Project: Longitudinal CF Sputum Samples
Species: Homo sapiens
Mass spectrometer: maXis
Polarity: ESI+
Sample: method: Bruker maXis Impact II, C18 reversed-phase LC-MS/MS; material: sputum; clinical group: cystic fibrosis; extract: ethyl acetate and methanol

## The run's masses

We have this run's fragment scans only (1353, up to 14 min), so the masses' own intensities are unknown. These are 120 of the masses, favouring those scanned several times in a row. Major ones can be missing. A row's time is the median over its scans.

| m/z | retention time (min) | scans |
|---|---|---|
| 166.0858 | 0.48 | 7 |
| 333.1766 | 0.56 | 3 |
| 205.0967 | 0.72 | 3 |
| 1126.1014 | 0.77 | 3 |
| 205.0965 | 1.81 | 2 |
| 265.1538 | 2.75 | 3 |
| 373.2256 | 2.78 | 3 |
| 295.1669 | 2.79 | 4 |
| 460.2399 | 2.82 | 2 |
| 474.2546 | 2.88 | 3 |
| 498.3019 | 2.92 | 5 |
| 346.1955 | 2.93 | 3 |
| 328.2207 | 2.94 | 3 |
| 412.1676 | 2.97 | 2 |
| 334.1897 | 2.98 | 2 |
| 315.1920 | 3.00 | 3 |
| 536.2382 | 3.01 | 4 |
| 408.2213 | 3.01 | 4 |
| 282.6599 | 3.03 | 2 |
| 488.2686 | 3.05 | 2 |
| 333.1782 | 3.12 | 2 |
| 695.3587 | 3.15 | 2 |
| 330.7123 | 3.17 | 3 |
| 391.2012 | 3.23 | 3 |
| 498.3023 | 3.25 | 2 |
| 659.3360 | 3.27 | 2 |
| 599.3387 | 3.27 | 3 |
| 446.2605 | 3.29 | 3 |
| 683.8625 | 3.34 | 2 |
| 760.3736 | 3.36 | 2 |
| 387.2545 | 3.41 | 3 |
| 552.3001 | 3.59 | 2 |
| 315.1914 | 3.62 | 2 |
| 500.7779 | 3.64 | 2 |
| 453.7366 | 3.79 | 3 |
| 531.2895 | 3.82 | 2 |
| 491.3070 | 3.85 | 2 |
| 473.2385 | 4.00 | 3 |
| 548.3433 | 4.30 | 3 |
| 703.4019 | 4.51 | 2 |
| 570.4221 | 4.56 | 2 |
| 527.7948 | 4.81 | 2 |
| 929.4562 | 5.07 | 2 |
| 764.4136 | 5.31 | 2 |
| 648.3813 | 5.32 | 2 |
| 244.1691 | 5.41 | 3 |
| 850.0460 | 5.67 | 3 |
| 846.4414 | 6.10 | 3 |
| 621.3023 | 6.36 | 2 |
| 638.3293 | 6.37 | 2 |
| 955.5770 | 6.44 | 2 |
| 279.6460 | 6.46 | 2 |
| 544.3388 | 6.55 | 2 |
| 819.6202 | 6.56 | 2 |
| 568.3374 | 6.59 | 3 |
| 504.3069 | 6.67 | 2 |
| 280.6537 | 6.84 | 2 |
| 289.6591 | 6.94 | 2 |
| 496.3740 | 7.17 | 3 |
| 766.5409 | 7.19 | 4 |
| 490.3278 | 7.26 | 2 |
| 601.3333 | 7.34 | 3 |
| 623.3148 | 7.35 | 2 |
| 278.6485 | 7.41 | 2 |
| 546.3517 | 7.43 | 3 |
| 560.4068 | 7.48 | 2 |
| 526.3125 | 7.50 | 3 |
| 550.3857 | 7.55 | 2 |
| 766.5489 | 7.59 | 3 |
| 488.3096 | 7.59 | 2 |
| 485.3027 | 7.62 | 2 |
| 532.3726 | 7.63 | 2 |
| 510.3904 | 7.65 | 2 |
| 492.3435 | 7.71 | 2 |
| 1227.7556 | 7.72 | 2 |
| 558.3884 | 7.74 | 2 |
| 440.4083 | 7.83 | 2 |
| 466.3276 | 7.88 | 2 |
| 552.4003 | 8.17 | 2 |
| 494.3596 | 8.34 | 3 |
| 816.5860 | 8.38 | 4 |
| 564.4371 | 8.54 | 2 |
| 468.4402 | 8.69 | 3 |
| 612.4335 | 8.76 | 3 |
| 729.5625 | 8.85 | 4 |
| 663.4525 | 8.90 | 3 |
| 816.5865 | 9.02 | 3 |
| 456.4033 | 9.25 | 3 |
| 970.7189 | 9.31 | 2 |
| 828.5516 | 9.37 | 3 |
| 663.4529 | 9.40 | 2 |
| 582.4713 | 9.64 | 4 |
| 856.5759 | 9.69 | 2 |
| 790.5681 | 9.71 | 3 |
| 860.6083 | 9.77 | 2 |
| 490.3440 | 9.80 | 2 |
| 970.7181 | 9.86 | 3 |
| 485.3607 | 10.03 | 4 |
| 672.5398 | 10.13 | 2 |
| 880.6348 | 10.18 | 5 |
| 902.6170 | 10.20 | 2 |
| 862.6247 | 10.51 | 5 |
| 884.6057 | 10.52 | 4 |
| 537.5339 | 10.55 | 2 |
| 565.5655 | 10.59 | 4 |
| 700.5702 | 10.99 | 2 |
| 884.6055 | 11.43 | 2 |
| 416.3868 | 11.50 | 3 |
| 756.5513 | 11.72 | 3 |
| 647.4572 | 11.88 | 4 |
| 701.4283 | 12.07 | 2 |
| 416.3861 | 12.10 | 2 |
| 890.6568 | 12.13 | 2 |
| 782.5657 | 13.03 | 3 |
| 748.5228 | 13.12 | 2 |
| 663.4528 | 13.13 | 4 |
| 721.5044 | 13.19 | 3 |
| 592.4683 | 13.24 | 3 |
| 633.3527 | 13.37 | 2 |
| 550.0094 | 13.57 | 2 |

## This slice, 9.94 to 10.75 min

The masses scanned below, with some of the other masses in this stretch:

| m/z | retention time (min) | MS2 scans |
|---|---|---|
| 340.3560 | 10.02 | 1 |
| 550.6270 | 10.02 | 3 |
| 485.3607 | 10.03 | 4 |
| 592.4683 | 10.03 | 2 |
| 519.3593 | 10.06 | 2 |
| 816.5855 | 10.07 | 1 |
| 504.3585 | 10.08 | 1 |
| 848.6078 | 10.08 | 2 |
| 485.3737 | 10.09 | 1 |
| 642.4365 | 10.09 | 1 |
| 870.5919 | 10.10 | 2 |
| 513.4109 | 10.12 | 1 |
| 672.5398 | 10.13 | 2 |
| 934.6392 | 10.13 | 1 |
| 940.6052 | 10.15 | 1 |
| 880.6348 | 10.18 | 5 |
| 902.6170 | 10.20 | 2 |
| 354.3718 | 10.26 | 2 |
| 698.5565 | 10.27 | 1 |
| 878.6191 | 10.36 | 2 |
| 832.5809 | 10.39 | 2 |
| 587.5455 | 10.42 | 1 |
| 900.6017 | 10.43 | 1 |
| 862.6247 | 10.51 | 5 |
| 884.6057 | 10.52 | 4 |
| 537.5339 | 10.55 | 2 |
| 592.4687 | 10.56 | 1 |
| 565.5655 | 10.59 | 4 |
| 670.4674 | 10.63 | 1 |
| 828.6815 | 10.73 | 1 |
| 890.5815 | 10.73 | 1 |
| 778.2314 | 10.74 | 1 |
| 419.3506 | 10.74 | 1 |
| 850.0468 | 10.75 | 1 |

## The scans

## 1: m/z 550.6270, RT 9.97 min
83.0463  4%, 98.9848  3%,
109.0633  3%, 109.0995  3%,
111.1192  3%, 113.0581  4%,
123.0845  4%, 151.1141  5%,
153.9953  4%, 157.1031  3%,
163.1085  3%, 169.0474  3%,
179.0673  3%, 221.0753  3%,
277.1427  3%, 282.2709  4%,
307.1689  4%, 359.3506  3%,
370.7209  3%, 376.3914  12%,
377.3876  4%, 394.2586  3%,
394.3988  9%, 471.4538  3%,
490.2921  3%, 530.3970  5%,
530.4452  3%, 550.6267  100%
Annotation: Tentative composition C38H80N+.

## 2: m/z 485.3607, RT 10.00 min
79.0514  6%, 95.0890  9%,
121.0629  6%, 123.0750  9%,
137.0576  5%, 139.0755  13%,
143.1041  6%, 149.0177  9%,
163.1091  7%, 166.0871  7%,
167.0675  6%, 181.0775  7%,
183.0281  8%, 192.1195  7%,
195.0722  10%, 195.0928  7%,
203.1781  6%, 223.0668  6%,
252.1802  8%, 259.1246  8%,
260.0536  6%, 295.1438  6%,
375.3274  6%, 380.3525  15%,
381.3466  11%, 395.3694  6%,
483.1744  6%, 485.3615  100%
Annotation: Tentative composition C31H49O4+. A better scan would help confirm this.

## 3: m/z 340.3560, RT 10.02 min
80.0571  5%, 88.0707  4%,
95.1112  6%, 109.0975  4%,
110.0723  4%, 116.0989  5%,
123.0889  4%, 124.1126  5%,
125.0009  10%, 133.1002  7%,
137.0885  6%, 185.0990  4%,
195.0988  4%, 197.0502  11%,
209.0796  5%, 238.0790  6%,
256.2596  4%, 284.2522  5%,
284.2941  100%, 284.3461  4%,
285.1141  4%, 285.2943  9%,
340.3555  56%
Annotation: Ion C22H46NO+, likely [M+H]+ of C22H45NO; structure open. Confidence 0.83.
Assigned peaks:
- m/z 340.3555 C22H46NO+ (precursor)
- m/z 284.2941 C18H38NO+
- m/z 124.1126 C8H14N+
Candidates for C22H45NO [M+H]+, with the chance of each:
- 34% N-butyloctadecanamide, CCCCCCCCCCCCCCCCCC(=O)NCCCC
- 66% not listed

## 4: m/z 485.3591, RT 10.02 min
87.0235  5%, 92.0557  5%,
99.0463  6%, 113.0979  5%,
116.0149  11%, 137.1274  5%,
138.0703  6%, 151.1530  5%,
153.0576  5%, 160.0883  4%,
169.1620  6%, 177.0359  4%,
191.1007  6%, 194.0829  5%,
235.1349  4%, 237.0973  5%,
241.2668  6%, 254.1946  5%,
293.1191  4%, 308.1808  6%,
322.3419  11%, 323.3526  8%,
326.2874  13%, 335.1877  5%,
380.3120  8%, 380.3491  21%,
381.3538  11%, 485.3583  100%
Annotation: Tentative composition C31H49O4+. A better scan would help confirm this.

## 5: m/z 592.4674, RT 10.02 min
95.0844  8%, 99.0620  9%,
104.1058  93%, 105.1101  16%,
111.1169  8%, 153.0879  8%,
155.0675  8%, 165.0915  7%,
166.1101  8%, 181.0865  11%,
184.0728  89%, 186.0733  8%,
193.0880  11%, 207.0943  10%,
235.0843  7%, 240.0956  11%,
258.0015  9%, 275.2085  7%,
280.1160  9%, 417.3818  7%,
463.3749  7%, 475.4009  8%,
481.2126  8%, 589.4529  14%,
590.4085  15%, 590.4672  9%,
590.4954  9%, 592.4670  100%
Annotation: Likely the lipid LPC O-24:1 (C32H66NO6P, [M+H]+). Confidence 0.75.
Assigned peaks:
- m/z 592.4670 C32H67NO6P+ (precursor)
- m/z 184.0728 C5H15NO4P+
- m/z 165.0915 C10H13O2+
- m/z 111.1169 C8H15+
- m/z 104.1058 C5H14NO+
- m/z 95.0844 C7H11+

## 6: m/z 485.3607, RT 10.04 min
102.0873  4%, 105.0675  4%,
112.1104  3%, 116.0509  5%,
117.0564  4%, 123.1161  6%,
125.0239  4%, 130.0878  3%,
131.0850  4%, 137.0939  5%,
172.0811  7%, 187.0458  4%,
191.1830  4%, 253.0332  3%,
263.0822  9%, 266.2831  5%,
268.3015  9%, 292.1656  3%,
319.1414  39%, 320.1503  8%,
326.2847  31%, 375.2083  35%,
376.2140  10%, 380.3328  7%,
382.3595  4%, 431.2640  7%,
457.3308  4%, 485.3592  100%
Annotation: The ion is C31H49O4+. A better scan would help confirm this.

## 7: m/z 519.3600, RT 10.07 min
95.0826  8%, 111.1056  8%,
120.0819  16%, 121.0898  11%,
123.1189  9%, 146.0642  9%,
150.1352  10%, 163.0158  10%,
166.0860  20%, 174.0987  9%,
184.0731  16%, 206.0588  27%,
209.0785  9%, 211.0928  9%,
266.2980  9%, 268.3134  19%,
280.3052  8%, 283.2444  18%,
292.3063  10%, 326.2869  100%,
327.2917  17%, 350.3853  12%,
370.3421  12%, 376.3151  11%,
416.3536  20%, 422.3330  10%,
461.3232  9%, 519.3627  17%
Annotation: Ion C30H51N2O3S+, likely [M+H]+ of C30H50N2O3S; structure open. Confidence 0.92. Likely class: Carboxylic acids and derivatives. A better scan would help confirm this.
Assigned peaks:
- m/z 519.3627 C30H51N2O3S+ (precursor)
- m/z 422.3330 C25H46N2OS+•
- m/z 376.3151 C25H44S+•
- m/z 326.2869 C20H40NS+
- m/z 283.2444 C18H35S+
- m/z 206.0588 C14H8NO+
- m/z 166.0860 C9H12NO2+
- m/z 163.0158 C4H7N2O3S+
Candidates for C30H50N2O3S [M+H]+, with the chance of each:
- 12% CCCCCCCCC=CCCCCCCCCNC(CS)C(=O)NC(Cc1ccccc1)C(=O)O (in silico)
- 7% CCCCCCCCCCCCCCCCCC1NC(C(=O)NC(Cc2ccccc2)C(=O)O)CS1 (in silico)
- 81% not listed

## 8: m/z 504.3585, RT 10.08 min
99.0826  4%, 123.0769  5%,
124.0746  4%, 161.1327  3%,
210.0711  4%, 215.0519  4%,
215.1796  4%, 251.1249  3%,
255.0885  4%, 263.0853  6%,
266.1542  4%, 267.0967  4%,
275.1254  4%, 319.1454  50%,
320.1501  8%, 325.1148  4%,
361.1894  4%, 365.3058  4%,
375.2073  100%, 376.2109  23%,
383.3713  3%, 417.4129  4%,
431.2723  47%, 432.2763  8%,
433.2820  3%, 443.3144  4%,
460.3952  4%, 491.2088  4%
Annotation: Tentative composition C32H46N3O2+.

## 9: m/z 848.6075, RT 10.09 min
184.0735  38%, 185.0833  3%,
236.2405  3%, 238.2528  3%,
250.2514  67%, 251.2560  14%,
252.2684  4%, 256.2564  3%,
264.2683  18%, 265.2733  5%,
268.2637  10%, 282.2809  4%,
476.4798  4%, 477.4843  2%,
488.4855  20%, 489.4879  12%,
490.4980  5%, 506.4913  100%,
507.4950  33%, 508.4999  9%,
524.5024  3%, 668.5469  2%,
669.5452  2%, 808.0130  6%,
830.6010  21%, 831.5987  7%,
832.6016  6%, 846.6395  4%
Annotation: Formula: undetermined. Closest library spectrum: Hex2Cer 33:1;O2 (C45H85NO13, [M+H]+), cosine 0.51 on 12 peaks; too weak to name it.

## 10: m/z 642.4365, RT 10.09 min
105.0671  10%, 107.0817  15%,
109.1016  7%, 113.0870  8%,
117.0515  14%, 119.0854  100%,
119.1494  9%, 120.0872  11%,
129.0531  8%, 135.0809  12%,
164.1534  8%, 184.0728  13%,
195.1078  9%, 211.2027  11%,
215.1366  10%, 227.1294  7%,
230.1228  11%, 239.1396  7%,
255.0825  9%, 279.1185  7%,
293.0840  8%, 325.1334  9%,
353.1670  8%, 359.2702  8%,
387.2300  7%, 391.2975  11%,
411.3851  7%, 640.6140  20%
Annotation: Fragments with one fitting formula: 135.0809 C9H11O+, 119.0854 C9H11+, 109.1016 C8H13+. Formula: undetermined. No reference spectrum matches.

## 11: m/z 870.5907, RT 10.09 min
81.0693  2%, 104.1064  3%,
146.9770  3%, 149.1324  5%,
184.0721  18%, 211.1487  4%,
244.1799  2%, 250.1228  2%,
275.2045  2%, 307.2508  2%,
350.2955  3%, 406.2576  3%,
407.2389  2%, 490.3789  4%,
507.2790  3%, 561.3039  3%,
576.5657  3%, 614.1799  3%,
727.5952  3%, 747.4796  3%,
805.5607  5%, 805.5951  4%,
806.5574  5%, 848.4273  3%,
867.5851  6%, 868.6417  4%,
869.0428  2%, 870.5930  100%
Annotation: Tentative composition C49H86NNaO8P+. This ion alone may not settle the call. Confidence 0.61.
Assigned peaks:
- m/z 870.5930 C49H86NNaO8P+ (precursor)
- m/z 576.5657 C36H75NNaO2+
- m/z 250.1228 C17H16NO+
- m/z 211.1487 C16H19+
- m/z 149.1324 C11H17+
- m/z 104.1064 C5H14NO+
- m/z 81.0693 C6H9+

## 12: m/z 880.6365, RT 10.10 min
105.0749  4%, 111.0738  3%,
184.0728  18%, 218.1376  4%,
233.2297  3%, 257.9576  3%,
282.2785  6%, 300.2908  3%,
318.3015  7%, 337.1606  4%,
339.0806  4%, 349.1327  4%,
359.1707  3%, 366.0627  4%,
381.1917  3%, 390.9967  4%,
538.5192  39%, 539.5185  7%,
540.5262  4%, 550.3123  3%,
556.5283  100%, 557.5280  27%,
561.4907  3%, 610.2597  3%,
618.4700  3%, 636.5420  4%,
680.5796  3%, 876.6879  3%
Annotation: Tentative composition C46H90NO14+. This ion alone may not settle the call. Confidence 0.51.
Assigned peaks:
- m/z 556.5283 C34H70NO4+
- m/z 538.5192 C34H68NO3+
- m/z 282.2785 C18H36NO+

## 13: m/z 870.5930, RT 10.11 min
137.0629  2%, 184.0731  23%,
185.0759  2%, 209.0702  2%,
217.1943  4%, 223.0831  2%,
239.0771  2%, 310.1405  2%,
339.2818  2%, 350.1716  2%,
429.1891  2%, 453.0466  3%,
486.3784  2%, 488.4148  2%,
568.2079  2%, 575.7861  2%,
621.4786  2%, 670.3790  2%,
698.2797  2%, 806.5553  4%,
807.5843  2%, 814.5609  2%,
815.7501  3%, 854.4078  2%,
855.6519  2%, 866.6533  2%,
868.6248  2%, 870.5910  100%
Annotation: Tentative composition C49H86NNaO8P+. This ion alone may not settle the call. Confidence 0.66.
Assigned peaks:
- m/z 870.5910 C49H86NNaO8P+ (precursor)
- m/z 670.3790 C36H58NNaO7P+
- m/z 217.1943 C16H25+

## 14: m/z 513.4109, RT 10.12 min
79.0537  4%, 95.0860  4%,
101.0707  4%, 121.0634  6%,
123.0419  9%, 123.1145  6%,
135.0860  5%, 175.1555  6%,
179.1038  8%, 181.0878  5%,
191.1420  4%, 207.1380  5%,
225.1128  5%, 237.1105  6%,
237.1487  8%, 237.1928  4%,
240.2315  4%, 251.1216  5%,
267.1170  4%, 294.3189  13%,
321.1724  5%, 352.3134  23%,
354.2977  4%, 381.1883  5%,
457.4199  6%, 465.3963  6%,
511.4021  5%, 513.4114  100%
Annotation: Fragments with one fitting formula: 101.0707 C4H9N2O+, 95.0860 C7H11+, 79.0537 C6H7+. Formula: undetermined. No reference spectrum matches.

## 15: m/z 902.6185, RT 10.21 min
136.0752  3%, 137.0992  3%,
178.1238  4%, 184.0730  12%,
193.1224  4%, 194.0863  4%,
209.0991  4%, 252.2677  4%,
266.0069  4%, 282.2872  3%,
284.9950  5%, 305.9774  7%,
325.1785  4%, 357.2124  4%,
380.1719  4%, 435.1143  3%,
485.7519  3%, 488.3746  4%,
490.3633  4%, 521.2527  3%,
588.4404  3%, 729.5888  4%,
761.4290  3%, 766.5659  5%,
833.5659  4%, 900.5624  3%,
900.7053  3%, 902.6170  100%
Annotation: Tentative composition C50H90NNaO9P+. This ion alone may not settle the call. Confidence 0.56.
Assigned peaks:
- m/z 902.6170 C50H90NNaO9P+ (precursor)
- m/z 521.2527 C25H41NNaO7P+•
- m/z 325.1785 C21H25O3+
- m/z 252.2677 C17H34N+
- m/z 193.1224 C12H17O2+
- m/z 136.0752 C8H10NO+

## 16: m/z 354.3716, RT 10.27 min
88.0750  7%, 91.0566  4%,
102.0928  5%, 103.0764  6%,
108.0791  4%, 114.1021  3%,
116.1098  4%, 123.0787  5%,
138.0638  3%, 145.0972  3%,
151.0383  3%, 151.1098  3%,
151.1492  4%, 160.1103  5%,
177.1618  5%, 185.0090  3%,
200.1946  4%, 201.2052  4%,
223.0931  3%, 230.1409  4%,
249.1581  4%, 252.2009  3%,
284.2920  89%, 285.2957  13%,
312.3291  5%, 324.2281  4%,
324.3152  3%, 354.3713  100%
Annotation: The ion is C23H48NO+.

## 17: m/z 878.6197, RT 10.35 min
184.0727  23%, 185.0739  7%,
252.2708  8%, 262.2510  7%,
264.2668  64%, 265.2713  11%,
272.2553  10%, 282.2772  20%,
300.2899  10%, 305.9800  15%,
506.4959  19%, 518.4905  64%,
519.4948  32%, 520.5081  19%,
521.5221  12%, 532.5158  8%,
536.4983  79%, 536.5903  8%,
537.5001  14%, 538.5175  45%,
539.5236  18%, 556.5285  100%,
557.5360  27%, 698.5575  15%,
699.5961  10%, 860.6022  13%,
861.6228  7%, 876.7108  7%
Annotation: A weak lead: Hex2Cer 34:1;O3, C46H87NO14, [M+H]+. A better scan would help confirm this. Confidence 0.81.
Assigned peaks:
- m/z 698.5575 C40H76NO8+
- m/z 556.5285 C34H70NO4+
- m/z 538.5175 C34H68NO3+
- m/z 520.5081 C34H66NO2+
- m/z 518.4905 C34H64NO2+
- m/z 300.2899 C18H38NO2+
- m/z 282.2772 C18H36NO+
- m/z 264.2668 C18H34N+
- m/z 262.2510 C18H32N+

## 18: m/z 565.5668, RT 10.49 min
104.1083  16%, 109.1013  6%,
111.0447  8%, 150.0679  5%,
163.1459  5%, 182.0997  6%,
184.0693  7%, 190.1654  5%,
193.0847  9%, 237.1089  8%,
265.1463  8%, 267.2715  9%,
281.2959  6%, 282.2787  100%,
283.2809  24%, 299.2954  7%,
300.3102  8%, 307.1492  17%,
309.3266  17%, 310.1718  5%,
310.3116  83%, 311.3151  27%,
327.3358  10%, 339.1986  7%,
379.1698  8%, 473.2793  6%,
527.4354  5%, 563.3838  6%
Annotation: The ion is C36H73N2O2+. A better scan would help confirm this.

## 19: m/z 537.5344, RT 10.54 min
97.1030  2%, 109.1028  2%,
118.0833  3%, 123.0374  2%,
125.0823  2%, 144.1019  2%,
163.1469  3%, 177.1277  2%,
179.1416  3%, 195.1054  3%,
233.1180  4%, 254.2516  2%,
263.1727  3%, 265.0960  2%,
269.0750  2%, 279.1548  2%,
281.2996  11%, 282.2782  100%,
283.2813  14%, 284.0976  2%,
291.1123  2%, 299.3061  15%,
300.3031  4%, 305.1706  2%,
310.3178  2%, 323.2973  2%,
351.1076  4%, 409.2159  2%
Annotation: Tentatively N-[2-(hexadecanoylamino)ethyl]hexadecanamide, CCCCCCCCCCCCCCCC(=O)NCCNC(=O)CCCCCCCCCCCCCCC or a related isomer (C34H68N2O2, [M+H]+). Confidence 0.68. Likely class: Fatty Acyls.
Assigned peaks:
- m/z 299.3061 C18H39N2O+
- m/z 282.2782 C18H36NO+

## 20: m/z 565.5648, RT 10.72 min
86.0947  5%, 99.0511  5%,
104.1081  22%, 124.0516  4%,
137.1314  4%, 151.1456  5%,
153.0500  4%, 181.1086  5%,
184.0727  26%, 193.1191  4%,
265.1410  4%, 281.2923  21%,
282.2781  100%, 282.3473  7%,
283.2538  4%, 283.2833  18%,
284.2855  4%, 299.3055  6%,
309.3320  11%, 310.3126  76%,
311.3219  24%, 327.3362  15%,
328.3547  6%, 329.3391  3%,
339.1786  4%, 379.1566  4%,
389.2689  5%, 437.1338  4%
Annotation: Tentative composition C36H73N2O2+.

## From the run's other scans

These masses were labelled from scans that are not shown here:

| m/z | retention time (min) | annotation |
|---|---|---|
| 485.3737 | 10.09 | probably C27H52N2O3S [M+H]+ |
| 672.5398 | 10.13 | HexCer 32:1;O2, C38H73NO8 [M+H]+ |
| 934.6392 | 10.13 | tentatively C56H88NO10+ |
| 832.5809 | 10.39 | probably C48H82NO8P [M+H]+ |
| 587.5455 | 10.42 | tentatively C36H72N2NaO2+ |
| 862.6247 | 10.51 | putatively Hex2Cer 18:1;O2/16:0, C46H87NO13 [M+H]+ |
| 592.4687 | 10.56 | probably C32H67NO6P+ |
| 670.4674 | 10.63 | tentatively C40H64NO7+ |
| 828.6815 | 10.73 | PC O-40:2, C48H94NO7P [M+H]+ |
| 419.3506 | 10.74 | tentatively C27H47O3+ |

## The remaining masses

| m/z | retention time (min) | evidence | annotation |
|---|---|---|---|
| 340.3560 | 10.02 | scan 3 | probably C22H45NO [M+H]+ |
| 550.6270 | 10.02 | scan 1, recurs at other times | tentatively C38H80N+ (perhaps background, or a peak's tail) |
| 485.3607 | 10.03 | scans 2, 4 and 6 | tentatively C31H49O4+ |
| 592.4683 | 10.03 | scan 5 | likely LPC O-24:1, C32H66NO6P [M+H]+ |
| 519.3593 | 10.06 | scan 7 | probably C30H50N2O3S [M+H]+ |
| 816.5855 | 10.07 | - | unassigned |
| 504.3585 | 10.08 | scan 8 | tentatively C32H46N3O2+ |
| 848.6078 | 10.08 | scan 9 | unassigned |
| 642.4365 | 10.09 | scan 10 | unassigned |
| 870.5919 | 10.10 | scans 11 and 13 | tentatively C49H86NNaO8P+ |
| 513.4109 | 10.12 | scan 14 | unassigned |
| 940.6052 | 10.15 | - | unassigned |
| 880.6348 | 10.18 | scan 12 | tentatively C46H90NO14+ |
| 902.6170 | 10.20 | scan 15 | tentatively C50H90NNaO9P+ |
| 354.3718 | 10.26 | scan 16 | probably C23H48NO+ |
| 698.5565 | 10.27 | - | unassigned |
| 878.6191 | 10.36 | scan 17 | tentatively Hex2Cer 34:1;O3, C46H87NO14 [M+H]+ |
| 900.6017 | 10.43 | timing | probably [M+Na]+ of the molecule that gives 878.6191 (tentatively Hex2Cer 34:1;O3) |
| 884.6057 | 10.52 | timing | probably [M+Na]+ of the molecule that gives 862.6247 (putatively Hex2Cer 18:1;O2/16:0) |
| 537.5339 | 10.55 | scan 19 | tentatively N-[2-(hexadecanoylamino)ethyl]hexadecanamide or an isomer, C34H68N2O2 [M+H]+, usually a lab contaminant |
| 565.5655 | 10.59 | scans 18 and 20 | probably C36H73N2O2+ |
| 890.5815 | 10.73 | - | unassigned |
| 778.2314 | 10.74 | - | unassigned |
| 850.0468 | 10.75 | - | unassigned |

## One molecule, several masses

- At 10.36 min, 2 masses probably come from one molecule, tentatively Hex2Cer 34:1;O3 (C46H87NO14): 878.6191 [M+H]+ and 900.6017 [M+Na]+.
- At 10.51 min, 2 masses probably come from one molecule, putatively Hex2Cer 18:1;O2/16:0 (C46H87NO13): 862.6247 [M+H]+ and 884.6057 [M+Na]+.